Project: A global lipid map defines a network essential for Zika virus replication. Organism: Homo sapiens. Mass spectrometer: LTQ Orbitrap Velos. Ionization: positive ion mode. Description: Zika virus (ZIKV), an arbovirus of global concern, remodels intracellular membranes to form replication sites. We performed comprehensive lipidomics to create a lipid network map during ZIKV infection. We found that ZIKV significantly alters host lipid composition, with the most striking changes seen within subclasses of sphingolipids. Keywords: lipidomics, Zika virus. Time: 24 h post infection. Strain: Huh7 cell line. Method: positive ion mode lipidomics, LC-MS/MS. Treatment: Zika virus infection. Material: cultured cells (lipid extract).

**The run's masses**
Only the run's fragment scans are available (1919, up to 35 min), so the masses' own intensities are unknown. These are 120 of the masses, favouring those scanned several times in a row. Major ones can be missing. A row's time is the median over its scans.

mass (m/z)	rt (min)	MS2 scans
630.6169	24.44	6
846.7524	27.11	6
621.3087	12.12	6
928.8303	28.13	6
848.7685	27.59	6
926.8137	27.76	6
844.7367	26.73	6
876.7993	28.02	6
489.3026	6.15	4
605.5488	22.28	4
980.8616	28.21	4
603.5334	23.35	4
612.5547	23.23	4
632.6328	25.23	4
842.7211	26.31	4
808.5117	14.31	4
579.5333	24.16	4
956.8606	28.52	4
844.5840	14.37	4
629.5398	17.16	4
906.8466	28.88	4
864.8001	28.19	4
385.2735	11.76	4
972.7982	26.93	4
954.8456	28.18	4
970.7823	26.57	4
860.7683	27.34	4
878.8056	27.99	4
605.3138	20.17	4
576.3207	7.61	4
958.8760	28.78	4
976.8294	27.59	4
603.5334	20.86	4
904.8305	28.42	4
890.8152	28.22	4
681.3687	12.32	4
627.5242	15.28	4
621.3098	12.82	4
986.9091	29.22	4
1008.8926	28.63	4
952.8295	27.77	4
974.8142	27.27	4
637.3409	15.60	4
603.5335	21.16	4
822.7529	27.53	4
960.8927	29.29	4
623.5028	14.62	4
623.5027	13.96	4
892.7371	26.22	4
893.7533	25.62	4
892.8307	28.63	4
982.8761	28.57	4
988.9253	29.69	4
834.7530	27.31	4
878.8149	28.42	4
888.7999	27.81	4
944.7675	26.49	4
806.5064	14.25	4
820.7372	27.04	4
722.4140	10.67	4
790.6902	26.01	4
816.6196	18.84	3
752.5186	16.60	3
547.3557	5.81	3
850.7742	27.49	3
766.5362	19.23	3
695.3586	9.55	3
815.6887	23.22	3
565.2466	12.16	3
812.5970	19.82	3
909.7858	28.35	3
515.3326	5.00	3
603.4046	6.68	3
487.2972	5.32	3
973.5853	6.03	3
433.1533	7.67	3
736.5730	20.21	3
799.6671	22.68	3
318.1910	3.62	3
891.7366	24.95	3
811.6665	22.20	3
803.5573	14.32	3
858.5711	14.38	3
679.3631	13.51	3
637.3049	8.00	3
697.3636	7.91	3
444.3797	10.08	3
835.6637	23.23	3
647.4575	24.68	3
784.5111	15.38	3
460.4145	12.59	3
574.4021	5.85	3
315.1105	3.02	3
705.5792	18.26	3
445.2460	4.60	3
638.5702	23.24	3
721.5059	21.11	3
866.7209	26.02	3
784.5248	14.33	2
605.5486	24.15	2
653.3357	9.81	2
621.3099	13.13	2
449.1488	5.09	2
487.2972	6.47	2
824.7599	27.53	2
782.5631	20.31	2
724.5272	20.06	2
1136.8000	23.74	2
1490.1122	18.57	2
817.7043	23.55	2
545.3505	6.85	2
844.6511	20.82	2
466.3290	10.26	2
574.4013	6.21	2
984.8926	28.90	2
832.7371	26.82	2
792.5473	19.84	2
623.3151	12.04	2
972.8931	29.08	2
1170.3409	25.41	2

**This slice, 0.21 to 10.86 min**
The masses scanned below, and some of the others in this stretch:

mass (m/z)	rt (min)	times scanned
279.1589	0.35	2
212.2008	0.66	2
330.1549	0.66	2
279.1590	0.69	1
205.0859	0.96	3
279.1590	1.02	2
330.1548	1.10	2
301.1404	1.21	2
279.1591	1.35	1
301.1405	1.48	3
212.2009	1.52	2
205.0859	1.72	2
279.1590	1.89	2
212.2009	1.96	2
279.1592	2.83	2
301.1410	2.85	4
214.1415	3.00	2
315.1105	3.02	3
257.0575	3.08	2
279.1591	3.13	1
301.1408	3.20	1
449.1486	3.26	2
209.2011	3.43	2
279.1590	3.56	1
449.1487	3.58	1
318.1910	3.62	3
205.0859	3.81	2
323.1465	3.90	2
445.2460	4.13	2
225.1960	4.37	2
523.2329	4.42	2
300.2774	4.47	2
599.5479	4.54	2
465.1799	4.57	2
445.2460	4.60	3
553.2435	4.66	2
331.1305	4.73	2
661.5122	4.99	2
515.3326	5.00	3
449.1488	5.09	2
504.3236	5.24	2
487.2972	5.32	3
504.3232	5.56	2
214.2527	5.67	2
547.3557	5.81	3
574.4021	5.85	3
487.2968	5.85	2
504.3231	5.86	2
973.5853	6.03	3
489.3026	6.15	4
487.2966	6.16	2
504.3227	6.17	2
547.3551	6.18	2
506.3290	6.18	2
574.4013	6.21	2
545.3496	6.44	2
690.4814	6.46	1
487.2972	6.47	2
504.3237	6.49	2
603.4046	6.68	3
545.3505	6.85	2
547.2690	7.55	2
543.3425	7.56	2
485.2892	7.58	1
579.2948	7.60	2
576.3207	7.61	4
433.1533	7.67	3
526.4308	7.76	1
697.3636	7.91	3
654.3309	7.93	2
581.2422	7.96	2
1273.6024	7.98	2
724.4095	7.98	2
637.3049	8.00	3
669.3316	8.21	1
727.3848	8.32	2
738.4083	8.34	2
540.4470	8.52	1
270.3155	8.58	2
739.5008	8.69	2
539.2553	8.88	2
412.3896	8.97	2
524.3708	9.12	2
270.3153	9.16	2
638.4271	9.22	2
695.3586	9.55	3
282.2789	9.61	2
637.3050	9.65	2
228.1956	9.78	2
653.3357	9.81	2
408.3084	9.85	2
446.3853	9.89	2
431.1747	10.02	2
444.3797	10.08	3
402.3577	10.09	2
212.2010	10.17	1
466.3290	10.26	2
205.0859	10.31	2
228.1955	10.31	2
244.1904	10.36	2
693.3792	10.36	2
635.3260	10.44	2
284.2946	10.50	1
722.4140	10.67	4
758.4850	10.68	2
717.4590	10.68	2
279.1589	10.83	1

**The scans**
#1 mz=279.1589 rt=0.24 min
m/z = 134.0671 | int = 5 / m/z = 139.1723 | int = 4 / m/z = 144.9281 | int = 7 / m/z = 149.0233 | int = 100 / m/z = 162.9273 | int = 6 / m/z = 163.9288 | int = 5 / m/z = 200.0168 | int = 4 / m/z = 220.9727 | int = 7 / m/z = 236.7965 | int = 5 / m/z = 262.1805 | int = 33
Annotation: C16H23O4+; most likely C16H22O4 as [M+H]+. No structure assigned. Likely class: Benzene and substituted derivatives. A better scan would help confirm this.
Chance of each structure for C16H22O4 [M+H]+:
- Dibutyl phthalate, CCCCOC(=O)c1ccccc1C(=O)OCCCC (0.27)
- Diisobutyl phthalate, CC(C)COC(=O)c1ccccc1C(=O)OCC(C)C (0.08)
- Octyl hydrogen phthalate, CCCCCCCCOC(=O)c1ccccc1C(=O)O (0.06)
- other (0.59)
Peaks:
- 149.0233 C8H5O3+

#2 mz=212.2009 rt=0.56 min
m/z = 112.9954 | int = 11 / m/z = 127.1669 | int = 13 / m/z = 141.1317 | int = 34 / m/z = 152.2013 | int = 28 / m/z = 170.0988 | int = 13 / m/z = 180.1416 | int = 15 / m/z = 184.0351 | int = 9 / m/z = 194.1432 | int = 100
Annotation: Tentative composition C13H26NO+. A better scan would help confirm this. Some main peaks are unassigned, so the spectrum may be mixed.

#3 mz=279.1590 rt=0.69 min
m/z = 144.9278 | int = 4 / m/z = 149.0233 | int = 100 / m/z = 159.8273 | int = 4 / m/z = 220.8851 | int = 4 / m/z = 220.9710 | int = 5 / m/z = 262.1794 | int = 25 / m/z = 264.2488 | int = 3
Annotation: C16H23O4+; most likely C16H22O4 as [M+H]+. No structure assigned. A better scan would help confirm this.
Chance of each structure for C16H22O4 [M+H]+:
- Dibutyl phthalate, CCCCOC(=O)c1ccccc1C(=O)OCCCC (0.22)
- Diisobutyl phthalate, CC(C)COC(=O)c1ccccc1C(=O)OCC(C)C (0.07)
- Octyl hydrogen phthalate, CCCCCCCCOC(=O)c1ccccc1C(=O)O (0.05)
- other (0.66)
Peaks:
- 149.0233 C8H5O3+

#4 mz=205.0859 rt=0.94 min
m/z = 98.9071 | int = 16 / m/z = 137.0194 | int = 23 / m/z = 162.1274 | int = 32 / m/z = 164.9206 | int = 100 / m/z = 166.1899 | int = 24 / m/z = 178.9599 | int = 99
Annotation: Reads as inorganic or metal-containing ion.

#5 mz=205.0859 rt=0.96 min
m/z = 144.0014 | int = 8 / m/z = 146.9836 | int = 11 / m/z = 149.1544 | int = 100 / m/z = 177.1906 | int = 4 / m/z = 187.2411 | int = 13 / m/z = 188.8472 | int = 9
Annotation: Reads as inorganic or metal-containing ion. A better scan would help confirm this.

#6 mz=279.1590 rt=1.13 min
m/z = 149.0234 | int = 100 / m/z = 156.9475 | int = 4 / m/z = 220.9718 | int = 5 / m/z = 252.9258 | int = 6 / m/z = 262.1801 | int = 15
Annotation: Tentative composition C16H23O4+. A better scan would help confirm this.
Chance of each structure for C16H22O4 [M+H]+:
- Octyl hydrogen phthalate, CCCCCCCCOC(=O)c1ccccc1C(=O)O (0.12)
- Diisobutyl phthalate, CC(C)COC(=O)c1ccccc1C(=O)OCC(C)C (0.04)
- Dibutyl phthalate, CCCCOC(=O)c1ccccc1C(=O)OCCCC (0.03)
- other (0.81)
Peaks:
- 149.0234 C8H5O3+

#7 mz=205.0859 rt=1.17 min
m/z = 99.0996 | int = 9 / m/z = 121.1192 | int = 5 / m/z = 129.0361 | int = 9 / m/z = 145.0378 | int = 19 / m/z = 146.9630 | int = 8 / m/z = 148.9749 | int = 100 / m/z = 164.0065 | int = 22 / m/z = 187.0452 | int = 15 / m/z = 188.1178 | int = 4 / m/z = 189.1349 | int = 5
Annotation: Reads as inorganic or metal-containing ion. A better scan would help confirm this.

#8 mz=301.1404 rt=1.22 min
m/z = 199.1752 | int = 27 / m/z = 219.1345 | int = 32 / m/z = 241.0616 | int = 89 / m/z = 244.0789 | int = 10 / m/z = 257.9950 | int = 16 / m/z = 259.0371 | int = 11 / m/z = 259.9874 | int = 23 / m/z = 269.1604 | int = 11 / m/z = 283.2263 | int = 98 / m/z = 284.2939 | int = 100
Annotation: Tentative composition C16H22NaO4+. This ion alone may not settle the call. Some main peaks are unassigned, so the spectrum may be mixed.

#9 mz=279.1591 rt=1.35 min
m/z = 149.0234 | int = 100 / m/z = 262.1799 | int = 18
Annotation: C16H23O4+; most likely C16H22O4 as [M+H]+. No structure assigned. Likely class: Benzene and substituted derivatives.
Chance of each structure for C16H22O4 [M+H]+:
- Diisobutyl phthalate, CC(C)COC(=O)c1ccccc1C(=O)OCC(C)C (0.27)
- Dibutyl phthalate, CCCCOC(=O)c1ccccc1C(=O)OCCCC (0.05)
- Octyl hydrogen phthalate, CCCCCCCCOC(=O)c1ccccc1C(=O)O (0.04)
- other (0.64)
Peaks:
- 149.0234 C8H5O3+

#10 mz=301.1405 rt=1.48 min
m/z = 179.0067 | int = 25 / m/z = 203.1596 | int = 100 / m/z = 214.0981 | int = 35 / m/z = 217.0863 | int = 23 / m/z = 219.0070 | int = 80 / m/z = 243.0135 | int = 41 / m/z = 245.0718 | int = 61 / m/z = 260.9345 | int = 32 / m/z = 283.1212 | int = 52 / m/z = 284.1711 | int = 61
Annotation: Tentative composition C16H22NaO4+. A better scan would help confirm this. Some main peaks are unassigned, so the spectrum may be mixed.

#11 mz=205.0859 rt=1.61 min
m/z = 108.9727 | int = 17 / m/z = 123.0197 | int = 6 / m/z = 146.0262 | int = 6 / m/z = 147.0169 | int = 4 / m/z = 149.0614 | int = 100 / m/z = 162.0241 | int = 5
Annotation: Reads as inorganic or metal-containing ion. A better scan would help confirm this.

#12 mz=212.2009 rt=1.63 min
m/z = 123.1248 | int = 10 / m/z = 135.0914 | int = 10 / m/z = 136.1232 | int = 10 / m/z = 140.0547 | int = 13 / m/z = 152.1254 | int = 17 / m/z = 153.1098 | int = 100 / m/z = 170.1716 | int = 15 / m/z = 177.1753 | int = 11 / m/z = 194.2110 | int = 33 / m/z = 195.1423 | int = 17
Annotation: Tentative composition C13H26NO+. A better scan would help confirm this. Some main peaks are unassigned, so the spectrum may be mixed.

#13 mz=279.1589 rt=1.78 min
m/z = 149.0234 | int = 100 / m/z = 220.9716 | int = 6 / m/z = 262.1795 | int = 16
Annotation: C16H23O4+; most likely C16H22O4 as [M+H]+. No structure assigned. Likely class: Benzene and substituted derivatives.
Peaks:
- 149.0234 C8H5O3+

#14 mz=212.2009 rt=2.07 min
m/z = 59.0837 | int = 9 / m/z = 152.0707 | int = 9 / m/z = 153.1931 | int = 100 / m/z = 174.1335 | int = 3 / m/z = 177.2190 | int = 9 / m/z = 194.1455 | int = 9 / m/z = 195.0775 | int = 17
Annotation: Tentative composition C13H26NO+. A better scan would help confirm this. Some main peaks are unassigned, so the spectrum may be mixed.

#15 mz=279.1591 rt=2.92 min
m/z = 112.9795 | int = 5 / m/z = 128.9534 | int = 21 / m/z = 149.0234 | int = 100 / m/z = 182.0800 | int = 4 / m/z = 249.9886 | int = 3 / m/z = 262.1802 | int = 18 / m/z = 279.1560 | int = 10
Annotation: C16H23O4+; most likely C16H22O4 as [M+H]+. No structure assigned. Likely class: Benzene and substituted derivatives. A better scan would help confirm this.
Chance of each structure for C16H22O4 [M+H]+:
- Dibutyl phthalate, CCCCOC(=O)c1ccccc1C(=O)OCCCC (0.29)
- Diisobutyl phthalate, CC(C)COC(=O)c1ccccc1C(=O)OCC(C)C (0.09)
- MEHP, CCCCC(CC)COC(=O)c1ccccc1C(=O)O (0.06)
- Octyl hydrogen phthalate, CCCCCCCCOC(=O)c1ccccc1C(=O)O (0.04)
- other (0.52)
Peaks:
- 149.0234 C8H5O3+
- 279.1560 C16H23O4+ precursor

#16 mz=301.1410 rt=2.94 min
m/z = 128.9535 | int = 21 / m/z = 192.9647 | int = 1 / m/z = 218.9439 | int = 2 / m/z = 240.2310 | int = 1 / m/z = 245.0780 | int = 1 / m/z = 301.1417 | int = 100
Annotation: The ion is C16H22NaO4+. This ion alone may not settle the call.

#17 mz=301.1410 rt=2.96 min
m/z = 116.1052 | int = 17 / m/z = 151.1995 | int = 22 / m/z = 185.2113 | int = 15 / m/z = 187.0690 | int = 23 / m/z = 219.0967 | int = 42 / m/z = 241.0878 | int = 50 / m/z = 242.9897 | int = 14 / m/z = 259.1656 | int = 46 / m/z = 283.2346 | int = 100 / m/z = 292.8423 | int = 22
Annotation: Tentative composition C16H22NaO4+. This ion alone may not settle the call. Some main peaks are unassigned, so the spectrum may be mixed.

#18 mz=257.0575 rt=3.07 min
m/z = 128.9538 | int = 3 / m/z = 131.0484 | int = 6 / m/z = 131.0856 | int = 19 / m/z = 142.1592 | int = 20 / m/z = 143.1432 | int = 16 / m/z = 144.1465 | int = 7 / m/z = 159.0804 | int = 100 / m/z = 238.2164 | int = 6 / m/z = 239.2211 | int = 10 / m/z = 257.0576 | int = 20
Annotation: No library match. Formula: undetermined. Mass differences fit H3PO4 to 159.0804. Small ions: 131.0856 C10H11+.

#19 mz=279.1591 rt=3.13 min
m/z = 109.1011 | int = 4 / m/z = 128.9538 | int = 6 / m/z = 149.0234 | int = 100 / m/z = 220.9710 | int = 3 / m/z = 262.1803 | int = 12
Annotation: C16H23O4+; most likely C16H22O4 as [M+H]+. No structure assigned. Likely class: Benzene and substituted derivatives.
Peaks:
- 149.0234 C8H5O3+

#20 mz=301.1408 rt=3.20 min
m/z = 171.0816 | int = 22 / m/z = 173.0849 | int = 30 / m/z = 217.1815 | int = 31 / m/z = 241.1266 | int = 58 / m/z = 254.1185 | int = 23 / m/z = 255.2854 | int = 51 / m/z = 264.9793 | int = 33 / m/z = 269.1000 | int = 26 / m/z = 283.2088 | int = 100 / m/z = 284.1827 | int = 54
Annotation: The ion is C16H22NaO4+. This ion alone may not settle the call. Some main peaks are unassigned, so the spectrum may be mixed.

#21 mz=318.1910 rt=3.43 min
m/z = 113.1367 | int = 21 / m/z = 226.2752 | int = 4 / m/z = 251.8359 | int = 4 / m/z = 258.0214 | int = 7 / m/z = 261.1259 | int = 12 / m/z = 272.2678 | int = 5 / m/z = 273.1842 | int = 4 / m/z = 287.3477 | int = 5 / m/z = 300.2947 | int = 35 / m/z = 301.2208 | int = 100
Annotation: Tentative composition C15H28NO6+. This spectrum alone may not be enough to confirm it. Some main peaks are unassigned, so the spectrum may be mixed.

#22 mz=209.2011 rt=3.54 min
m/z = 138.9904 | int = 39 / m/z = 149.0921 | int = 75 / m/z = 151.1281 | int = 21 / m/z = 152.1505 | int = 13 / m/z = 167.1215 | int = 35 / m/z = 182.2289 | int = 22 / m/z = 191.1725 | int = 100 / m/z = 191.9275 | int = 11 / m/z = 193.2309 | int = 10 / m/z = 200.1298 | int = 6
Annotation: Reads as siloxane background ion. A better scan would help confirm this.

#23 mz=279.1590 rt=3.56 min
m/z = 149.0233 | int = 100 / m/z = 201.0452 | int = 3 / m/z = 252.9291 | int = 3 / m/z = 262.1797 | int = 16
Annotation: C16H23O4+; most likely C16H22O4 as [M+H]+. No structure assigned. A better scan would help confirm this.
Peaks:
- 149.0233 C8H5O3+

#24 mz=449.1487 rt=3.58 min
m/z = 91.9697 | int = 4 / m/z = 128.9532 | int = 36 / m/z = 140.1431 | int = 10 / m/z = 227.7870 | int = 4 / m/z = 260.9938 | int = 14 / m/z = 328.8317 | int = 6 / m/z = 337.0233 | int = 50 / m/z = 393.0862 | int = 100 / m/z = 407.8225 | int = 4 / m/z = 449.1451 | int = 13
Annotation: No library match. Formula: undetermined. Mass differences fit C4H8 to 393.0862. Small ions: 140.1431 C9H18N+.

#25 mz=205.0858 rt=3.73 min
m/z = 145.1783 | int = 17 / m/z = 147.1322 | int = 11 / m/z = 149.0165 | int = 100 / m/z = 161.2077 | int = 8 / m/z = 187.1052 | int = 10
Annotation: Tentative composition C12H13O3+. A better scan would help confirm this. Some main peaks are unassigned, so the spectrum may be mixed.

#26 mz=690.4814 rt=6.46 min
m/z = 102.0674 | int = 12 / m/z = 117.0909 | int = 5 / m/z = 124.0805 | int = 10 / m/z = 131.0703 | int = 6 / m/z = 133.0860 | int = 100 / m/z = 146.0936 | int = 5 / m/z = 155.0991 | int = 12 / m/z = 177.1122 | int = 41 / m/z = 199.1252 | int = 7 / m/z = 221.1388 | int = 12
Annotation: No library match. Formula: undetermined. Small ions: 133.0860 C6H13O3+, 131.0703 C6H11O3+, 117.0909 C6H13O2+.

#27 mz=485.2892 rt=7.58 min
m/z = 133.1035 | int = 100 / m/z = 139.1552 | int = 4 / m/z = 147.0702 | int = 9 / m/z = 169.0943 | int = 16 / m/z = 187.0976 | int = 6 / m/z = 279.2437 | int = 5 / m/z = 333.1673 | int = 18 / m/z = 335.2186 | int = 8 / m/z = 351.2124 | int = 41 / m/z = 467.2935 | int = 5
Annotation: Tentative composition C29H41O6+. Some main peaks are unassigned, so the spectrum may be mixed.

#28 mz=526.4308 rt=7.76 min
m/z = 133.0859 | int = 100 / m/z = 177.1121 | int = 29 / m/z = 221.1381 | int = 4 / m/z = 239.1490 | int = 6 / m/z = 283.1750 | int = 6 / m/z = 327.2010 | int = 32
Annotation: C27H60NO8+; most likely C27H56O8 as [M+NH4]+. No structure assigned.
Chance of each structure for C27H56O8 [M+NH4]+:
- CCCCCCCCCCCCCOCCOCCOCCOCCOCCOCCOCCO (0.17)
- CCCCCCCCCCCC(C)OCCOCCOCCOCCOCCOCCOCCO (in silico) (0.09)
- other (0.74)
Peaks:
- 239.1490 C10H23O6+
- 283.1750 C12H27O7+
- 327.2010 C14H31O8+

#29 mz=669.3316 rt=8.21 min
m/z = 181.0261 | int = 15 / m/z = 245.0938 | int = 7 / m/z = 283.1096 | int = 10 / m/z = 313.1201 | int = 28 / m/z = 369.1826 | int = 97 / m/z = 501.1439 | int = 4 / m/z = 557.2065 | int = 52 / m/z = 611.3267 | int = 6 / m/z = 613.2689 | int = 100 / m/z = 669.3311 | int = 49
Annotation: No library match. Ranked ion formulas (unconfirmed): C41H50O6P+, score 0.08. Mass differences fit C4H8 to 613.2689.

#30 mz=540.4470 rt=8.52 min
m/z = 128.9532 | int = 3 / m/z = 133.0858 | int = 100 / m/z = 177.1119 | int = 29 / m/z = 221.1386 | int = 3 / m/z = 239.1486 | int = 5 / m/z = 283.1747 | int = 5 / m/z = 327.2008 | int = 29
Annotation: Tentatively CCCCCCCCCCCCCCOCCOCCOCCOCCOCCOCCOCCO or a related isomer (C28H58O8, [M+NH4]+).
Peaks:
- 239.1486 C10H23O6+
- 283.1747 C12H27O7+
- 327.2008 C14H31O8+

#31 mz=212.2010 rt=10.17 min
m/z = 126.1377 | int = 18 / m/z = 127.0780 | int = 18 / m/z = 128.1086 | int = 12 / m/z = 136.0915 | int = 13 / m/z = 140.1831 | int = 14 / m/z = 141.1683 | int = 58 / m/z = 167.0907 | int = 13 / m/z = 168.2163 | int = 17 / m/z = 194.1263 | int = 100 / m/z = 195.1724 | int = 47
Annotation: Tentative composition C13H26NO+. A better scan would help confirm this. Some main peaks are unassigned, so the spectrum may be mixed.

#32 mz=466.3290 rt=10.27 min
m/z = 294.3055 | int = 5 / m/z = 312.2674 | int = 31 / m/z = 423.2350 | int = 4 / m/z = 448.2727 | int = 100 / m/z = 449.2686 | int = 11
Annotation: The ion is C23H49NO6P+. A better scan would help confirm this. Some main peaks are unassigned, so the spectrum may be mixed.

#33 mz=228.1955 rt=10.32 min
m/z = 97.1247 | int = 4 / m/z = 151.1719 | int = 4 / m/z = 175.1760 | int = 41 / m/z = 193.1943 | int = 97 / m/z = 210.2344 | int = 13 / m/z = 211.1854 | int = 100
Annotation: Tentative composition C13H26NO2+. Some main peaks are unassigned, so the spectrum may be mixed.

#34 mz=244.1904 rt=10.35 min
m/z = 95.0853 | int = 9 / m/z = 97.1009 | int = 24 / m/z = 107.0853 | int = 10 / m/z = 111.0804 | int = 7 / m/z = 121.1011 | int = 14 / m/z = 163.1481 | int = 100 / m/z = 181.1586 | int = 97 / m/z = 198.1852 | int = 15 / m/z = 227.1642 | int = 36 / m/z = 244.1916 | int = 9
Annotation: The ion is C13H26NO3+.
Peaks:
- 95.0853 C7H11+
- 97.1009 C7H13+
- 107.0853 C8H11+
- 111.0804 C7H11O+
- 121.1011 C9H13+
- 163.1481 C12H19+
- 181.1586 C12H21O+ (loss of CH5NO2)
- 198.1852 C12H24NO+ (loss of CH2O2)
- 227.1642 C13H23O3+ (loss of NH3)
- 244.1916 C13H26NO3+ precursor

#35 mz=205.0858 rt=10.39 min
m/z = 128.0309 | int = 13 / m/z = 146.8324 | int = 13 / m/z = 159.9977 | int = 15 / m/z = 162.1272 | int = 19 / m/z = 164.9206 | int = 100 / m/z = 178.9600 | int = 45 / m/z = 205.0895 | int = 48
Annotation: Reads as inorganic or metal-containing ion. A better scan would help confirm this.

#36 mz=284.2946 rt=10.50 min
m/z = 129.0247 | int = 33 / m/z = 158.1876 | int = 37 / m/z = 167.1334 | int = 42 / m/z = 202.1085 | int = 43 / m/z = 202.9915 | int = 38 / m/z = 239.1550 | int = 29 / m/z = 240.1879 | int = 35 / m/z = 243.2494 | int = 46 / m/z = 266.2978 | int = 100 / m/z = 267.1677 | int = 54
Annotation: Tentative composition C18H38NO+. Some main peaks are unassigned, so the spectrum may be mixed.

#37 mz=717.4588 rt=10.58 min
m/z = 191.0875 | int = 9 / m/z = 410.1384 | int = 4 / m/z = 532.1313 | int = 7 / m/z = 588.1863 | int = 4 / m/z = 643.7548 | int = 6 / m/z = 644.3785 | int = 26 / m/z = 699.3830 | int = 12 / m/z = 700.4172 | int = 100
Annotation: Tentative composition C42H61N4O6+. A better scan would help confirm this.

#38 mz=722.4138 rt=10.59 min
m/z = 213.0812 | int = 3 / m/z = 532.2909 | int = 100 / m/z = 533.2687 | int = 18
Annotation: [M+Na]+ of C42H57N3O6; best candidate, uncertain: Antioxidant TH-1790, Cc1cc(C(C)(C)C)c(O)c(C)c1Cn1c(=O)n(Cc2c(C)cc(C(C)(C)C)c(O)c2C)c(=O)n(Cc2c(C)cc(C(C)(C)C)c(O)c2C)c1=O. A better scan would help confirm this.
Chance of each structure for C42H57N3O6 [M+Na]+:
- Antioxidant TH-1790, Cc1cc(C(C)(C)C)c(O)c(C)c1Cn1c(=O)n(Cc2c(C)cc(C(C)(C)C)c(O)c2C)c(=O)n(Cc2c(C)cc(C(C)(C)C)c(O)c2C)c1=O (0.53)
- CCc1cc(Cn2c(=O)n(Cc3cc(CC)c(O)c(C(C)(C)C)c3)c(=O)n(Cc3cc(CC)c(O)c(C(C)(C)C)c3)c2=O)cc(C(C)(C)C)c1O (0.03)
- CC(C)c1cc(Cn2c(=O)n(Cc3cc(C(C)C)c(O)c(C(C)C)c3)c(=O)n(Cc3cc(C(C)C)c(O)c(C(C)C)c3)c2=O)cc(C(C)C)c1O (0.03)
- other (0.41)

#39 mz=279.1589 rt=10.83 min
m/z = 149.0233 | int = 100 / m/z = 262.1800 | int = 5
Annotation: C16H23O4+; most likely C16H22O4 as [M+H]+. No structure assigned.
Peaks:
- 149.0233 C8H5O3+

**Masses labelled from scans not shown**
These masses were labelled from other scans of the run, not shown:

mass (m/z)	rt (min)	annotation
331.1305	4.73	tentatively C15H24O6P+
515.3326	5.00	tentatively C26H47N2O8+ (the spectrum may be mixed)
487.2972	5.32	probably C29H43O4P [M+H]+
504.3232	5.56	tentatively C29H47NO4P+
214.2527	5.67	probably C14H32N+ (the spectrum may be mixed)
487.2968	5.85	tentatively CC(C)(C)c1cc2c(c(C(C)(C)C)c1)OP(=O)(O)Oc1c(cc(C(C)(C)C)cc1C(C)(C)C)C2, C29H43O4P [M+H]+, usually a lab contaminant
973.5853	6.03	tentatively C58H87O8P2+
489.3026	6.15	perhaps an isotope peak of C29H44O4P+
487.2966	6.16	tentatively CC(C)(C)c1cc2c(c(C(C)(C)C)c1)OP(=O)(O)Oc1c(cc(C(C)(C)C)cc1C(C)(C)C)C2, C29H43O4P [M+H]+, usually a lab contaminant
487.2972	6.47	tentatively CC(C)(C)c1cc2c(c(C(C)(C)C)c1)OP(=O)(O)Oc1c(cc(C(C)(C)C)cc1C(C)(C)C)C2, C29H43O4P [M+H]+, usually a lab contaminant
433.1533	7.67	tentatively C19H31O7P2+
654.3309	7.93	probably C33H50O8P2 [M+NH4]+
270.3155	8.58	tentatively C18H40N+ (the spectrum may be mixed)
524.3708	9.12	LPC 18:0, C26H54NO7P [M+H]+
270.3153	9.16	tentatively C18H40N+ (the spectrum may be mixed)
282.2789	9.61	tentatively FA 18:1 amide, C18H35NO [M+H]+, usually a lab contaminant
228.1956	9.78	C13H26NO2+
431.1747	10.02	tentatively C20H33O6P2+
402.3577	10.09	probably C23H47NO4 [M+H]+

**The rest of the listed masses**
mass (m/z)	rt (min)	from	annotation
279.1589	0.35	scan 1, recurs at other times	probably C16H22O4 [M+H]+ (perhaps background, or a peak's tail)
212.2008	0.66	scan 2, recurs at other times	tentatively C13H26NO+ (the spectrum may be mixed) (perhaps background, or a peak's tail)
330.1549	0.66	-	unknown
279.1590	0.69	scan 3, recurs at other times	probably C16H22O4 [M+H]+ (perhaps background, or a peak's tail)
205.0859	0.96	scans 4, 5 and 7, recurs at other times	probably an inorganic or metal-containing ion (perhaps background, or a peak's tail)
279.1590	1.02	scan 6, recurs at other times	tentatively C16H23O4+ (perhaps background, or a peak's tail)
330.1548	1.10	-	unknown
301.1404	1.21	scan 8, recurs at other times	tentatively C16H22NaO4+ (the spectrum may be mixed) (perhaps background, or a peak's tail)
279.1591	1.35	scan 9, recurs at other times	probably C16H22O4 [M+H]+ (perhaps background, or a peak's tail)
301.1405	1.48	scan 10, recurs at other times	tentatively C16H22NaO4+ (the spectrum may be mixed) (perhaps background, or a peak's tail)
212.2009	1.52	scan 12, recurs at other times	tentatively C13H26NO+ (the spectrum may be mixed) (perhaps background, or a peak's tail)
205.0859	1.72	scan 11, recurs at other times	probably an inorganic or metal-containing ion (perhaps background, or a peak's tail)
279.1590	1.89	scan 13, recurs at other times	probably C16H22O4 [M+H]+ (perhaps background, or a peak's tail)
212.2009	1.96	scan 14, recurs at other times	tentatively C13H26NO+ (the spectrum may be mixed) (perhaps background, or a peak's tail)
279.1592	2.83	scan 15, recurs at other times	probably C16H22O4 [M+H]+ (perhaps background, or a peak's tail)
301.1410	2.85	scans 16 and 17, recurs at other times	probably C16H22NaO4+ (perhaps background, or a peak's tail)
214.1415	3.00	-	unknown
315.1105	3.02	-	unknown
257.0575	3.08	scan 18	unknown
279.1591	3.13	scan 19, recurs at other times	probably C16H22O4 [M+H]+ (perhaps background, or a peak's tail)
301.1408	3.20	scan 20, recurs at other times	probably C16H22NaO4+ (the spectrum may be mixed) (perhaps background, or a peak's tail)
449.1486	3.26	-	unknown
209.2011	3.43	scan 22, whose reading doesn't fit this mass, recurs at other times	unknown (perhaps background, or a peak's tail)
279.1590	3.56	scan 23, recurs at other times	probably C16H22O4 [M+H]+ (perhaps background, or a peak's tail)
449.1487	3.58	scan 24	unknown
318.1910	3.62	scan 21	tentatively C15H28NO6+ (the spectrum may be mixed)
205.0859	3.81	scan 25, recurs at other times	tentatively C12H13O3+ (the spectrum may be mixed) (perhaps background, or a peak's tail)
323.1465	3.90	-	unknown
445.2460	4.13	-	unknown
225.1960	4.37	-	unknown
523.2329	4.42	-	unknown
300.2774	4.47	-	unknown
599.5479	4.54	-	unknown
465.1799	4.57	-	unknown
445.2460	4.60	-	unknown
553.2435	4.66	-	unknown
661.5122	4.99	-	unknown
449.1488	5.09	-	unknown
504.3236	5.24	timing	probably [M+NH4]+ of the molecule that gives 487.2972 (C29H43O4P)
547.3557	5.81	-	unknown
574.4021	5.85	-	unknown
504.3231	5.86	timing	probably [M+NH4]+ of the molecule that gives 487.2968 (C29H43O4P), usually a lab contaminant
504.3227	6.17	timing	probably [M+NH4]+ of the molecule that gives 487.2966 (C29H43O4P), usually a lab contaminant
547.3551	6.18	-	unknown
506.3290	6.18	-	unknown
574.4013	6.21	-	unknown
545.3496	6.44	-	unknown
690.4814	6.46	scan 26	unknown
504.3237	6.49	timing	probably [M+NH4]+ of the molecule that gives 487.2972 (C29H43O4P), usually a lab contaminant
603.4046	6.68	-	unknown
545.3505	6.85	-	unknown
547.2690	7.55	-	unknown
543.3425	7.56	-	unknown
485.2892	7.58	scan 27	tentatively C29H41O6+ (the spectrum may be mixed)
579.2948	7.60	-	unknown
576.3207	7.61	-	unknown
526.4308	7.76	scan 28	probably C27H56O8 [M+NH4]+
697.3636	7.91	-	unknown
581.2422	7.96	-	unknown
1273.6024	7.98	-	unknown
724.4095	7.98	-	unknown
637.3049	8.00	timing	probably [M+H]+ of the molecule that gives 654.3309 (C33H50O8P2)
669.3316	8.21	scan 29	unknown
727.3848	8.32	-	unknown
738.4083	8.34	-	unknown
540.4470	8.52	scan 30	tentatively CCCCCCCCCCCCCCOCCOCCOCCOCCOCCOCCOCCO or an isomer, C28H58O8 [M+NH4]+, usually a lab contaminant
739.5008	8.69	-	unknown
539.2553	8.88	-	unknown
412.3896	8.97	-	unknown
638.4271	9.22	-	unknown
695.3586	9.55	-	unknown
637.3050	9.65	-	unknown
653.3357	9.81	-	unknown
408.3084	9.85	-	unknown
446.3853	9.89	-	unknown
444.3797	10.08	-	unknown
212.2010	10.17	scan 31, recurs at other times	tentatively C13H26NO+ (the spectrum may be mixed) (perhaps background, or a peak's tail)
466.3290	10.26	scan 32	probably C23H49NO6P+ (the spectrum may be mixed)
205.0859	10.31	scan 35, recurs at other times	probably an inorganic or metal-containing ion (perhaps background, or a peak's tail)
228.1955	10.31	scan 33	tentatively C13H26NO2+ (the spectrum may be mixed)
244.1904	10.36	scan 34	C13H26NO3+
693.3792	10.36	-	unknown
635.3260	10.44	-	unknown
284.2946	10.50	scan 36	tentatively C18H38NO+ (the spectrum may be mixed)
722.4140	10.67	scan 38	tentatively Antioxidant TH-1790, C42H57N3O6 [M+Na]+, usually a lab contaminant
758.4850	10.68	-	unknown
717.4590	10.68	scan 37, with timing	probably [M+NH4]+ of the molecule that gives 722.4140 (tentatively Antioxidant TH-1790), usually a lab contaminant
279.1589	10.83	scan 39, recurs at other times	probably C16H22O4 [M+H]+ (perhaps background, or a peak's tail)

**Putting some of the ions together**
- At 5.32 min, 2 masses probably come from one molecule, C29H43O4P: 487.2972 [M+H]+ and 504.3236 [M+NH4]+.
- At 5.85 min, 2 masses probably come from one molecule, tentatively CC(C)(C)c1cc2c(c(C(C)(C)C)c1)OP(=O)(O)Oc1c(cc(C(C)(C)C)cc1C(C)(C)C)C2 (C29H43O4P), usually a lab contaminant: 487.2968 [M+H]+ and 504.3231 [M+NH4]+.
- At 6.16 min, 2 masses probably come from one molecule, tentatively CC(C)(C)c1cc2c(c(C(C)(C)C)c1)OP(=O)(O)Oc1c(cc(C(C)(C)C)cc1C(C)(C)C)C2 (C29H43O4P), usually a lab contaminant: 487.2966 [M+H]+ and 504.3227 [M+NH4]+.
- At 6.47 min, 2 masses probably come from one molecule, tentatively CC(C)(C)c1cc2c(c(C(C)(C)C)c1)OP(=O)(O)Oc1c(cc(C(C)(C)C)cc1C(C)(C)C)C2 (C29H43O4P), usually a lab contaminant: 487.2972 [M+H]+ and 504.3237 [M+NH4]+.
- At 7.93 min, 2 masses probably come from one molecule, C33H50O8P2: 654.3309 [M+NH4]+ and 637.3049 [M+H]+.
- At 10.67 min, 2 masses probably come from one molecule, tentatively Antioxidant TH-1790 (C42H57N3O6), usually a lab contaminant: 722.4140 [M+Na]+ and 717.4590 [M+NH4]+.